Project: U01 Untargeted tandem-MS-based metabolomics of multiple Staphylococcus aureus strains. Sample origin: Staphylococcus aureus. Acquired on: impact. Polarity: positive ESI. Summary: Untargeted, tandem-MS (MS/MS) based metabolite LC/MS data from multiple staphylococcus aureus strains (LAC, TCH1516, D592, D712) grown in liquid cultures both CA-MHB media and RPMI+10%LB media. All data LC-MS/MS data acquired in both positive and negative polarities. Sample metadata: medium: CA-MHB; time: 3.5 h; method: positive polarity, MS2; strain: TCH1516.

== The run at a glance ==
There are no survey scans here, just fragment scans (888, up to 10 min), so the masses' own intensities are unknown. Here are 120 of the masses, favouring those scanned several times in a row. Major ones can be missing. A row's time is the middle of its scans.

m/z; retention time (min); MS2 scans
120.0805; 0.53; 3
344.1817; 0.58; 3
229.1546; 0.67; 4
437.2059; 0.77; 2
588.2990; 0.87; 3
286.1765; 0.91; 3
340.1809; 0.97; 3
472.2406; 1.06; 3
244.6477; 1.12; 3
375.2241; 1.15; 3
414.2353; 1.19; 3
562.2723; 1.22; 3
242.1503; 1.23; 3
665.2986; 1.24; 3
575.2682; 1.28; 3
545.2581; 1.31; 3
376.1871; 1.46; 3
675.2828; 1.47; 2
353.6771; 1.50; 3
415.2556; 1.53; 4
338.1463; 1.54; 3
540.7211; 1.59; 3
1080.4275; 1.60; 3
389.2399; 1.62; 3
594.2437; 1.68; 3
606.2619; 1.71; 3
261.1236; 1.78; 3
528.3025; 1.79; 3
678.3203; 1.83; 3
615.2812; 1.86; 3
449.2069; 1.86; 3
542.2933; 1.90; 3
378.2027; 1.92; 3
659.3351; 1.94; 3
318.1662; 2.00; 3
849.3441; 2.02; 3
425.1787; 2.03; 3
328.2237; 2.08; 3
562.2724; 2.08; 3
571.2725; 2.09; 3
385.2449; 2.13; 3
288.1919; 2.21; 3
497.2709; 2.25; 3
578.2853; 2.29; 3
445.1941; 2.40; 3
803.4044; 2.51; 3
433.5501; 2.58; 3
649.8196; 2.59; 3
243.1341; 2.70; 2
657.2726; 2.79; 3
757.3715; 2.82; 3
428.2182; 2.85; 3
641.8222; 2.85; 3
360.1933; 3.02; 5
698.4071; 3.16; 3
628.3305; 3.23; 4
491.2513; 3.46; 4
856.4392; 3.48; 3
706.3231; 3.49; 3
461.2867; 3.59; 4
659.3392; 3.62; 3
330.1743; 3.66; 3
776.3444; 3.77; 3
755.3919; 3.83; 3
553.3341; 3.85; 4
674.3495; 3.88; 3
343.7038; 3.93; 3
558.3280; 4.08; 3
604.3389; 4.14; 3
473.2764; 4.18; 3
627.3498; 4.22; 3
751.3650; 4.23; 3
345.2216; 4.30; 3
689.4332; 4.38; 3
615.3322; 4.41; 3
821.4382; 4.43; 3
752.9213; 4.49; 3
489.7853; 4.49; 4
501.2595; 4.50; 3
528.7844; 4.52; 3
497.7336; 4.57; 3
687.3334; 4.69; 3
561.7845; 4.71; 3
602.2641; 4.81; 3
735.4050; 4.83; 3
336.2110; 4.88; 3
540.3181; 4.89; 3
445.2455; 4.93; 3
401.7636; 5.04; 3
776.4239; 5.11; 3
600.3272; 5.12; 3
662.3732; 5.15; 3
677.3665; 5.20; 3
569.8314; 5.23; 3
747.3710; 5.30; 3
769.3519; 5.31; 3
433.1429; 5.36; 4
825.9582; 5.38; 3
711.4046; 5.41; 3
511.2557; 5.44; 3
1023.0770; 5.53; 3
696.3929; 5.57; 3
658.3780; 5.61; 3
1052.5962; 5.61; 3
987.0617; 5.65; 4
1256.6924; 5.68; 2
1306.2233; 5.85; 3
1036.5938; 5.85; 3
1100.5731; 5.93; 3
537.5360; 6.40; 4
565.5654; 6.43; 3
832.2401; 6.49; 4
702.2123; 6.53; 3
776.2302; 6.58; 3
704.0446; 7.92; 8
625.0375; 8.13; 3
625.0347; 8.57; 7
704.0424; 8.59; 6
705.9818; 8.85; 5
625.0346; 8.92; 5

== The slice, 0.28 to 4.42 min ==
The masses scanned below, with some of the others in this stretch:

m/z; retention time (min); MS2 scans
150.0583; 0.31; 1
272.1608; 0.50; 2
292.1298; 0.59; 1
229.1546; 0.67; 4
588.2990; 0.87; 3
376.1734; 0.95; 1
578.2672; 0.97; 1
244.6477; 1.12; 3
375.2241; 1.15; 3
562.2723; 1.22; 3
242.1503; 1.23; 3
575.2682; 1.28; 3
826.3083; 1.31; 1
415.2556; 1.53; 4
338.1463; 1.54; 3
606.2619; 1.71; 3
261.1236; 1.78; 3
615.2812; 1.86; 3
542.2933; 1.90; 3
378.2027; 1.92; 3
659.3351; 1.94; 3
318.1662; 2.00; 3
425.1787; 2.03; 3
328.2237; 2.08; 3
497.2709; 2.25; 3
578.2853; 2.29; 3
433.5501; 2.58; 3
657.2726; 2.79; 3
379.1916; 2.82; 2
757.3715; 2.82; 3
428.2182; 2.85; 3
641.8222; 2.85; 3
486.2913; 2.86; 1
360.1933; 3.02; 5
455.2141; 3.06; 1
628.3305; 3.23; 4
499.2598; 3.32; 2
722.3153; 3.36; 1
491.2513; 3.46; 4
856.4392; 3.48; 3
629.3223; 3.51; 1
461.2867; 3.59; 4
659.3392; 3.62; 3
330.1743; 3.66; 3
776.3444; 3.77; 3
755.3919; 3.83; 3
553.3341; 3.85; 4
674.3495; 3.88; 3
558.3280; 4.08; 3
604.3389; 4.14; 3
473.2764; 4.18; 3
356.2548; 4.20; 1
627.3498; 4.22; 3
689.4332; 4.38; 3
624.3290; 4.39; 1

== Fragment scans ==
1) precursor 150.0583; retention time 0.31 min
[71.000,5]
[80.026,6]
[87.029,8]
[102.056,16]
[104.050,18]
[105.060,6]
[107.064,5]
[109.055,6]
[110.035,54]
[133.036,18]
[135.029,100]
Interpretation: Ion formula C5H12NO2S+; adduct and structure open. A better scan would help confirm this. Some main peaks are unassigned, so the spectrum may be mixed.

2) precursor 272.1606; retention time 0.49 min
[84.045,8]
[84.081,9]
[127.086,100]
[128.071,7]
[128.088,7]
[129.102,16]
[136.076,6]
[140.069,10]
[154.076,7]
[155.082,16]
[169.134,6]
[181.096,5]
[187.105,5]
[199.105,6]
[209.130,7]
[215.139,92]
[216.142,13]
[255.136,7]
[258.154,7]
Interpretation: [M+H]+ of C12H21N3O4; a weak lead is Gly-Pro-Val, CC(C)C(NC(=O)C1CCCN1C(=O)CN)C(=O)O or something close to it.
Assigned peaks: 215.139 C10H19N2O3+ (loss of C2H3NO); 181.096 C9H13N2O2+ (loss of C3H9NO2); 169.134 C9H17N2O+; 155.082 C7H11N2O2+; 140.069 C7H10NO2+; 136.076 C8H10NO+; 129.102 C6H13N2O+; 128.071 C6H10NO2+; 127.086 C6H11N2O+; 84.081 C5H10N+; 84.045 C4H6NO+

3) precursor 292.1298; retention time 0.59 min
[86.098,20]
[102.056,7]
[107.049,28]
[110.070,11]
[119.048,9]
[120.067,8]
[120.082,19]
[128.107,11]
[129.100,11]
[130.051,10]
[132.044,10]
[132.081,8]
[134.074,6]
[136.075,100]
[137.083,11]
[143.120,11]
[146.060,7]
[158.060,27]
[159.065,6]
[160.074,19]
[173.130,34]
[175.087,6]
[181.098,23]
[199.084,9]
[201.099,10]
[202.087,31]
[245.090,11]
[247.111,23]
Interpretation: Tentative composition C14H18N3O4+. A better scan would help confirm this.
Assigned peaks: 245.090 C13H13N2O3+ (loss of CH5NO); 202.087 C12H12NO2+ (loss of C2H6N2O2); 181.098 C9H13N2O2+; 175.087 C10H11N2O+; 158.060 C10H8NO+; 146.060 C9H8NO+; 136.075 C8H10NO+; 132.081 C9H10N+; 132.044 C8H6NO+; 130.051 C5H8NO3+; 128.107 C7H14NO+; 120.082 C8H10N+; 110.070 C5H8N3+; 107.049 C7H7O+; 86.098 C5H12N+

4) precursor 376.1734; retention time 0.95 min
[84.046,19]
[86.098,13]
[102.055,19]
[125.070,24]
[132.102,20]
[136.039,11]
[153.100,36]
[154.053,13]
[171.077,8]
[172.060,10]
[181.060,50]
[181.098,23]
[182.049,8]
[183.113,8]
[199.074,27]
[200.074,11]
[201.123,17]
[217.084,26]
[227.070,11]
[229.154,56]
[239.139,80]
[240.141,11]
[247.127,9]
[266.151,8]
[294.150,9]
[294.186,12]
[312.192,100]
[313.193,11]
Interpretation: C15H26N3O8+; most likely C15H25N3O8 as [M+H]+. No structure assigned. A better scan would help confirm this.
Assigned peaks: 266.151 C13H20N3O3+; 247.127 C10H19N2O5+; 239.139 C12H19N2O3+; 229.154 C11H21N2O3+; 227.070 C14H11O3+; 217.084 C13H13O3+; 201.123 C9H17N2O3+; 183.113 C9H15N2O2+; 181.098 C9H13N2O2+; 181.060 C8H9N2O3+; 172.060 C7H10NO4+; 171.077 C7H11N2O3+; 136.039 C7H6NO2+; 132.102 C6H14NO2+; 125.070 C6H9N2O+; 102.055 C4H8NO2+; 84.046 C4H6NO+
Ranked candidates for C15H25N3O8 [M+H]+: Asp-Glu-Leu, CC(C)CC(NC(=O)C(CCC(=O)O)NC(=O)C(N)CC(=O)O)C(=O)O, p=0.08; Asp-Glu-Ile, CCC(C)C(NC(=O)C(CCC(=O)O)NC(=O)C(N)CC(=O)O)C(=O)O, p=0.05; Glu-Asp-Ile, CCC(C)C(NC(=O)C(CC(=O)O)NC(=O)C(N)CCC(=O)O)C(=O)O, p=0.03; other, p=0.84

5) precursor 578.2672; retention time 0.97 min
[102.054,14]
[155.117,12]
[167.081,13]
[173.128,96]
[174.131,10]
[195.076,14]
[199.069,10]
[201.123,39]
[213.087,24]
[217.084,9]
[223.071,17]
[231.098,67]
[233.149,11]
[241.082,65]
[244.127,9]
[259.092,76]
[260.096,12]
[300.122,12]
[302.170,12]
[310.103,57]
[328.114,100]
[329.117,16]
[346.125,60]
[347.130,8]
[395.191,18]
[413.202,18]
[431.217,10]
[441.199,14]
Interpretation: Small ions: 102.054 C4H8NO2+.

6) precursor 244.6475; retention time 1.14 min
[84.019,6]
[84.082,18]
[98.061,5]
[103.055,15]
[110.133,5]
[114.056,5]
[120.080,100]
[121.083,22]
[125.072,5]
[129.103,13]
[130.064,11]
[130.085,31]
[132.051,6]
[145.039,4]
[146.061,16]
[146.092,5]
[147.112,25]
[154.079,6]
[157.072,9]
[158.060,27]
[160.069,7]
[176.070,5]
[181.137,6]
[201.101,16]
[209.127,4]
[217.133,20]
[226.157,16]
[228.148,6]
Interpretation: Unassigned.

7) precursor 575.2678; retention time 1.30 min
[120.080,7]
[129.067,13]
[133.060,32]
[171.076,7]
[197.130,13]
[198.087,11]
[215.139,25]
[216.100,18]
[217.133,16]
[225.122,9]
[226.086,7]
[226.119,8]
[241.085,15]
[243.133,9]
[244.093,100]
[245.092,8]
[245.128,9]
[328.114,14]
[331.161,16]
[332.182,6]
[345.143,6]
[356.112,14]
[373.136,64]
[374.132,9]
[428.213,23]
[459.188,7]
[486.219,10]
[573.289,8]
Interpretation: Tentative composition C23H39N6O11+.
Assigned peaks: 486.219 C20H32N5O9+ (loss of C3H7NO2); 374.132 C13H20N5O8+; 373.136 C14H21N4O8+; 328.114 C13H18N3O7+; 245.128 C14H17N2O2+; 245.092 C13H13N2O3+; 244.093 C9H14N3O5+; 243.133 C11H19N2O4+; 226.119 C10H16N3O3+; 226.086 C14H12NO2+; 225.122 C11H17N2O3+; 217.133 C13H17N2O+; 215.139 C10H19N2O3+; 198.087 C8H12N3O3+; 197.130 C10H17N2O2+; 171.076 C7H11N2O3+; 133.060 C4H9N2O3+; 120.080 C8H10N+

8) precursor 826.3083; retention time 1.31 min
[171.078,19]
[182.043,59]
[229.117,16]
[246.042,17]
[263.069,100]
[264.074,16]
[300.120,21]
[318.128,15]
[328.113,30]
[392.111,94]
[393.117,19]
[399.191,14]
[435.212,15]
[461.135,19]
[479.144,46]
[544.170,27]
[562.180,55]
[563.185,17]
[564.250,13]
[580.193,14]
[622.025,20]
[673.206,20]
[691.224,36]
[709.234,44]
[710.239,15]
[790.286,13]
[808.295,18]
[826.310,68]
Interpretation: C31H52N7O17S+; most likely C31H51N7O17S as [M+H]+. No structure assigned.
Assigned peaks: 826.310 C31H52N7O17S+ (precursor); 808.295 C31H50N7O16S+ (loss of H2O); 790.286 C31H48N7O15S+ (loss of 2 H2O)
Ranked candidates for C31H51N7O17S [M+H]+: CC(C)C(NC(=O)C(CCC(=O)O)NC(=O)C(NC(=O)C(CO)NC(=O)C(CCC(=O)O)NC(=O)C(CCS(C)=O)NC(=O)C(N)CC(=O)O)C(C)O)C(=O)O (in silico), p=0.10; other, p=0.90

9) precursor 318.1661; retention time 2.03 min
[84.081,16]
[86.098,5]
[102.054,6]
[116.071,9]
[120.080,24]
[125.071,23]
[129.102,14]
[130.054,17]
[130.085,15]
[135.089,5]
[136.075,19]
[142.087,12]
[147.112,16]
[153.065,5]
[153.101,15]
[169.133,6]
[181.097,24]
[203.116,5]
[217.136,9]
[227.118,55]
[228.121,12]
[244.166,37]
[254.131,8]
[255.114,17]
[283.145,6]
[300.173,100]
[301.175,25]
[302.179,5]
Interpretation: Tentative composition C13H24N3O6+. A better scan would help confirm this.

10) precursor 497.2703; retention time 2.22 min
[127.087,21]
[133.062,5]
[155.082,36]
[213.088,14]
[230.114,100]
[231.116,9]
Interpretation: [M+H]+ of C22H36N6O7; a weak lead is CCC(C)C(NC(=O)C1CCCN1C(=O)CN)C(=O)N1CCCC1C(=O)NC(CC(N)=O)C(=O)O or something close to it. Class: Polypeptides.
Assigned peaks: 230.114 C9H16N3O4+; 155.082 C7H11N2O2+; 127.087 C6H11N2O+

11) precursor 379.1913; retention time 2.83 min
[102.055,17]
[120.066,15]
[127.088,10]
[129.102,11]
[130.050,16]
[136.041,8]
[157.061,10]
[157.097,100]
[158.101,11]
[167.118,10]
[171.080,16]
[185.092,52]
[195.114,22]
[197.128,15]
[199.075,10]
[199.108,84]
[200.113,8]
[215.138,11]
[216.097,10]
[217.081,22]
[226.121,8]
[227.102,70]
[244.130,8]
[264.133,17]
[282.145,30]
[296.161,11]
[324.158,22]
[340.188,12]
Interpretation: Tentative composition C16H28N4NaO5+. This ion alone may not settle the call.
Assigned peaks: 340.188 C16H26N3O5+ (loss of H2NNa); 324.158 C15H22N3O5+; 296.161 C14H22N3O4+ (loss of C2H6NNaO); 282.145 C13H20N3O4+ (loss of C3H8NNaO); 217.081 C8H13N2O5+; 216.097 C8H14N3O4+; 215.138 C10H19N2O3+; 199.075 C13H11O2+; 171.080 C12H11O+; 167.118 C9H15N2O+; 157.061 C6H9N2O3+; 130.050 C5H8NO3+; 129.102 C6H13N2O+; 127.088 C6H11N2O+; 120.066 C4H10NO3+; 102.055 C4H8NO2+

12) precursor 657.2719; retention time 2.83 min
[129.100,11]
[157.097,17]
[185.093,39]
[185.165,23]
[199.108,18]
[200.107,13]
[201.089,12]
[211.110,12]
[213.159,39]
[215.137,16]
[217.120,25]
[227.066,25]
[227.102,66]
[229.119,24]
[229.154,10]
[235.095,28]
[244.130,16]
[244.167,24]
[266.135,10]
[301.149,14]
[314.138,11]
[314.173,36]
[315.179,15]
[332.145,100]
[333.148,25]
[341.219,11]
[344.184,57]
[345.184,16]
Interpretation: C27H41N6O13+; most likely C27H40N6O13 as [M+H]+. No structure assigned. A better scan would help confirm this.
Assigned peaks: 266.135 C9H20N3O6+; 244.130 C10H18N3O4+; 229.154 C11H21N2O3+; 213.159 C11H21N2O2+; 201.089 C9H9N6+; 200.107 C13H14NO+; 199.108 C9H15N2O3+; 185.165 C10H21N2O+; 185.093 C8H13N2O3+; 157.097 C7H13N2O2+
Ranked candidates for C27H40N6O13 [M+H]+: CC(C)C(NC(=O)C(CC(=O)O)NC(=O)C1CCC(=O)N1)C(=O)N1CCCC1C(=O)NC(CO)C(=O)NC(CCC(=O)O)C(=O)O (in silico), p=0.18; other, p=0.82

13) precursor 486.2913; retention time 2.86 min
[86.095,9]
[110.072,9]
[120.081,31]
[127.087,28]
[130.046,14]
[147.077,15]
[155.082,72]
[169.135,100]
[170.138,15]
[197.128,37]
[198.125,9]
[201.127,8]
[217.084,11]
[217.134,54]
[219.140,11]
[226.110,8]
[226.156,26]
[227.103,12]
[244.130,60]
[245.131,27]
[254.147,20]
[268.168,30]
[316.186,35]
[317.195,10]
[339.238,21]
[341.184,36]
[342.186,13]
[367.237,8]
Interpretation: C22H40N5O7+; most likely C22H39N5O7 as [M+H]+. No structure assigned. Class: Polypeptides.
Assigned peaks: 317.195 C16H29O6+; 316.186 C14H26N3O5+; 244.130 C10H18N3O4+; 227.103 C10H15N2O4+; 226.156 C11H20N3O2+; 217.134 C13H17N2O+; 201.127 C14H17O+; 197.128 C10H17N2O2+; 155.082 C7H11N2O2+; 147.077 C5H11N2O3+; 127.087 C6H11N2O+; 120.081 C8H10N+; 110.072 C5H8N3+; 86.095 C5H12N+

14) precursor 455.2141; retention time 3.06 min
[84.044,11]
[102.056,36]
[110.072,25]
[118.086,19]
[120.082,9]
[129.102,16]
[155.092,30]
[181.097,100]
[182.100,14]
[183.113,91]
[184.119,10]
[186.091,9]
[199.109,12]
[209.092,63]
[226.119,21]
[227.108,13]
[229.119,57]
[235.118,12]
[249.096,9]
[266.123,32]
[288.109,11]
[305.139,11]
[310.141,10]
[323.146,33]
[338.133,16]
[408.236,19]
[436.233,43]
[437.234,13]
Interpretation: C20H31N4O8+; most likely C20H32N4O9 as [M+H-H2O]+. No structure assigned. A better scan would help confirm this.
Assigned peaks: 338.133 C15H20N3O6+; 288.109 C12H18NO7+; 266.123 C10H20NO7+; 229.119 C10H17N2O4+; 227.108 C15H15O2+; 226.119 C10H16N3O3+; 209.092 C10H13N2O3+; 199.109 C9H15N2O3+; 186.091 C12H12NO+; 183.113 C9H15N2O2+; 181.097 C9H13N2O2+; 155.092 C6H11N4O+; 129.102 C6H13N2O+; 120.082 C8H10N+; 118.086 C5H12NO2+; 110.072 C5H8N3+; 102.056 C4H8NO2+; 84.044 C4H6NO+
Ranked candidates for C20H32N4O9 [M+H-H2O]+: CC(C)C(NC(=O)C(CCC(=O)O)NC(=O)C1CCCN1C(=O)C(N)CCC(=O)O)C(=O)O (in silico), p=0.13; other, p=0.87

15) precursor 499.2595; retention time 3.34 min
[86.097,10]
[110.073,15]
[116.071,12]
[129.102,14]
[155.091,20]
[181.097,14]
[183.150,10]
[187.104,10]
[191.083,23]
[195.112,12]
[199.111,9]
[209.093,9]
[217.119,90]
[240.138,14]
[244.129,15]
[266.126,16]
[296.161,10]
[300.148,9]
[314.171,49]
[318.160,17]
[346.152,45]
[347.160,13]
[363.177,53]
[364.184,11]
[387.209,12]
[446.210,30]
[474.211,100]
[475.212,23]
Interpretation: Small ions: 116.071 C5H10NO2+, 86.097 C5H12N+.

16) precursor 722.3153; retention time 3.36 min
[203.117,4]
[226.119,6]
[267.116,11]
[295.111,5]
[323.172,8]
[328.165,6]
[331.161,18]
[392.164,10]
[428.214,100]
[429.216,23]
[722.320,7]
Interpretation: C32H48N7O10S+; most likely C32H47N7O10S as [M+H]+. No structure assigned.
Assigned peaks: 722.320 C32H48N7O10S+ (precursor); 226.119 C10H16N3O3+; 203.117 C12H15N2O+
Ranked candidates for C32H47N7O10S [M+H]+: CS(=O)CCC(N)C(=O)NC(Cc1ccccc1)C(=O)N1CCCC1C(=O)N1CCCC1C(=O)NC(CCC(N)=O)C(=O)NC(CO)C(=O)O (in silico), p=0.20; other, p=0.80

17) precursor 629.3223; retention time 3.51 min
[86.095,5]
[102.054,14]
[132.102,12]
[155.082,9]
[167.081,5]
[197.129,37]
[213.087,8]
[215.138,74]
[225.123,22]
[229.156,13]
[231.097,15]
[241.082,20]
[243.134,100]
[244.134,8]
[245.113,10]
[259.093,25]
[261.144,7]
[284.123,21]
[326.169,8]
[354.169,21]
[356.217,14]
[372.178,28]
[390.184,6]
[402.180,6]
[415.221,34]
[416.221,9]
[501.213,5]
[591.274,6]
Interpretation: Small ions: 102.054 C4H8NO2+, 86.095 C5H12N+.

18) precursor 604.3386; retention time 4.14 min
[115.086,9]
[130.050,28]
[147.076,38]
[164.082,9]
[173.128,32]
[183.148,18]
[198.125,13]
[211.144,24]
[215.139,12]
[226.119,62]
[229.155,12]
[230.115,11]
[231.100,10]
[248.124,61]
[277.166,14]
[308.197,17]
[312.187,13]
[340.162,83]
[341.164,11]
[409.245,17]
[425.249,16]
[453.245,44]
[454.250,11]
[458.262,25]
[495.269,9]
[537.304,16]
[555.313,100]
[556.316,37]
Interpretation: Small ions: 130.050 C5H8NO3+, 115.086 C5H11N2O+.

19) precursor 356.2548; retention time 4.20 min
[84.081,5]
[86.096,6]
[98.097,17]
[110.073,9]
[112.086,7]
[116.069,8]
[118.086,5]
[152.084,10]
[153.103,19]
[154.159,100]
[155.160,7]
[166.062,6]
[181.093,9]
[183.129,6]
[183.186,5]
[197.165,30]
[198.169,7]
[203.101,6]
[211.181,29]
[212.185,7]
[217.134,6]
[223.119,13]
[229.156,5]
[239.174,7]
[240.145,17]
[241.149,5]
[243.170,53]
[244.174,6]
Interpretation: C18H34N3O4+; most likely C18H33N3O4 as [M+H]+. No structure assigned. Class: Carboxylic acids and derivatives. A better scan would help confirm this.
Assigned peaks: 243.170 C12H23N2O3+; 239.174 C13H23N2O2+; 229.156 C11H21N2O3+; 211.181 C12H23N2O+; 203.101 C8H15N2O4+; 197.165 C11H21N2O+; 183.186 C11H23N2+; 154.159 C10H20N+; 153.103 C8H13N2O+; 118.086 C5H12NO2+; 116.069 C5H10NO2+; 112.086 C5H10N3+; 98.097 C6H12N+; 86.096 C5H12N+; 84.081 C5H10N+

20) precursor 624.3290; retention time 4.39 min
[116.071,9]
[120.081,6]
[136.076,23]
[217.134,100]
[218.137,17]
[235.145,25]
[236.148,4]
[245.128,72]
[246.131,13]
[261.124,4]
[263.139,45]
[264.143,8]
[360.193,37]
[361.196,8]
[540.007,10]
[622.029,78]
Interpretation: Small ions: 120.081 C8H10N+, 116.071 C5H10NO2+.

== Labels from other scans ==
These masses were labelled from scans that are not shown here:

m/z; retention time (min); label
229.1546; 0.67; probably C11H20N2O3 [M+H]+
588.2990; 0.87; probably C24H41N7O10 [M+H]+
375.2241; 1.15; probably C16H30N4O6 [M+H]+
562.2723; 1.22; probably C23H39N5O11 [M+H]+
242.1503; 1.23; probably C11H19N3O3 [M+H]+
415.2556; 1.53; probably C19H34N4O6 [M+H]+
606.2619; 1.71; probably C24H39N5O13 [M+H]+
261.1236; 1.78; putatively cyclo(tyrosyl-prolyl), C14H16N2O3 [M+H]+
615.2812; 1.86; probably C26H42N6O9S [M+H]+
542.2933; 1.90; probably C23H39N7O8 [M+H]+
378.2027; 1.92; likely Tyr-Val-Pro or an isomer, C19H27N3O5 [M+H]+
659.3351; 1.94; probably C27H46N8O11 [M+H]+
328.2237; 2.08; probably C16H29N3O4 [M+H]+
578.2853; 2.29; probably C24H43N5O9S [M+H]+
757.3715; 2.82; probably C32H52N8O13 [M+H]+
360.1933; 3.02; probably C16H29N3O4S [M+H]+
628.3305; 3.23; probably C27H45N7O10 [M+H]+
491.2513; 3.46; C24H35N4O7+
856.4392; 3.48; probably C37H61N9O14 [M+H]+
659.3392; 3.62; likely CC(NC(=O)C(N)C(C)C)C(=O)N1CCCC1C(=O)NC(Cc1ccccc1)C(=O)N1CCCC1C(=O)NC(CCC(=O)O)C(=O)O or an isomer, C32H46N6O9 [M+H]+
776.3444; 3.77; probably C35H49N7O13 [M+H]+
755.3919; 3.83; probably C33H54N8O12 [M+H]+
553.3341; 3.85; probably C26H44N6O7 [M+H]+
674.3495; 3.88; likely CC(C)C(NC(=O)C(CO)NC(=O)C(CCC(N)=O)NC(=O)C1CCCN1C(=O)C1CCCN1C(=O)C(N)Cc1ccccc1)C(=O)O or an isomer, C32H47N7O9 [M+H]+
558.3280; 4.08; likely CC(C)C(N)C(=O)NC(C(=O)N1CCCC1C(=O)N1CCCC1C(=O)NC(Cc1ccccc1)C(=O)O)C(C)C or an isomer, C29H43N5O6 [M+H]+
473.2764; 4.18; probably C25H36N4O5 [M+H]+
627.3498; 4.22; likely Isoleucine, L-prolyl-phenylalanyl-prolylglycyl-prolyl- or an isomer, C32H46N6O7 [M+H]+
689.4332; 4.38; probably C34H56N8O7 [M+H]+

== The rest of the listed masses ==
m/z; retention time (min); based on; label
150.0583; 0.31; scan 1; probably C5H12NO2S+ (the spectrum may be mixed)
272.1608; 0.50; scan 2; tentatively Gly-Pro-Val or an isomer, C12H21N3O4 [M+H]+
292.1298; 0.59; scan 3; tentatively C14H18N3O4+
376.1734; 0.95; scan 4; probably C15H25N3O8 [M+H]+
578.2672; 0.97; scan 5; unlabelled
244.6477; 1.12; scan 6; unlabelled
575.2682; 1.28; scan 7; tentatively C23H39N6O11+
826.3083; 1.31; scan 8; probably C31H51N7O17S [M+H]+
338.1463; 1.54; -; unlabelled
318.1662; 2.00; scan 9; tentatively C13H24N3O6+
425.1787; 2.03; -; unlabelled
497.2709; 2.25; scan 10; tentatively CCC(C)C(NC(=O)C1CCCN1C(=O)CN)C(=O)N1CCCC1C(=O)NC(CC(N)=O)C(=O)O or an isomer, C22H36N6O7 [M+H]+
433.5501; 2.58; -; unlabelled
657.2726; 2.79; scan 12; probably C27H40N6O13 [M+H]+
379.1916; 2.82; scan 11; tentatively C16H28N4NaO5+
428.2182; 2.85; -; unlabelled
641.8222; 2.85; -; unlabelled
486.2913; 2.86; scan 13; probably C22H39N5O7 [M+H]+
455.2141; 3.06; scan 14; probably C20H32N4O9 [M+H-H2O]+
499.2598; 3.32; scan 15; unlabelled
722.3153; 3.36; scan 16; probably C32H47N7O10S [M+H]+
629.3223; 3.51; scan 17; unlabelled
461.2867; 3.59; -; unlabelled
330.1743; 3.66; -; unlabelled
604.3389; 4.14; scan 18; unlabelled
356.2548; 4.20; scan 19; probably C18H33N3O4 [M+H]+
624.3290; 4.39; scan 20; unlabelled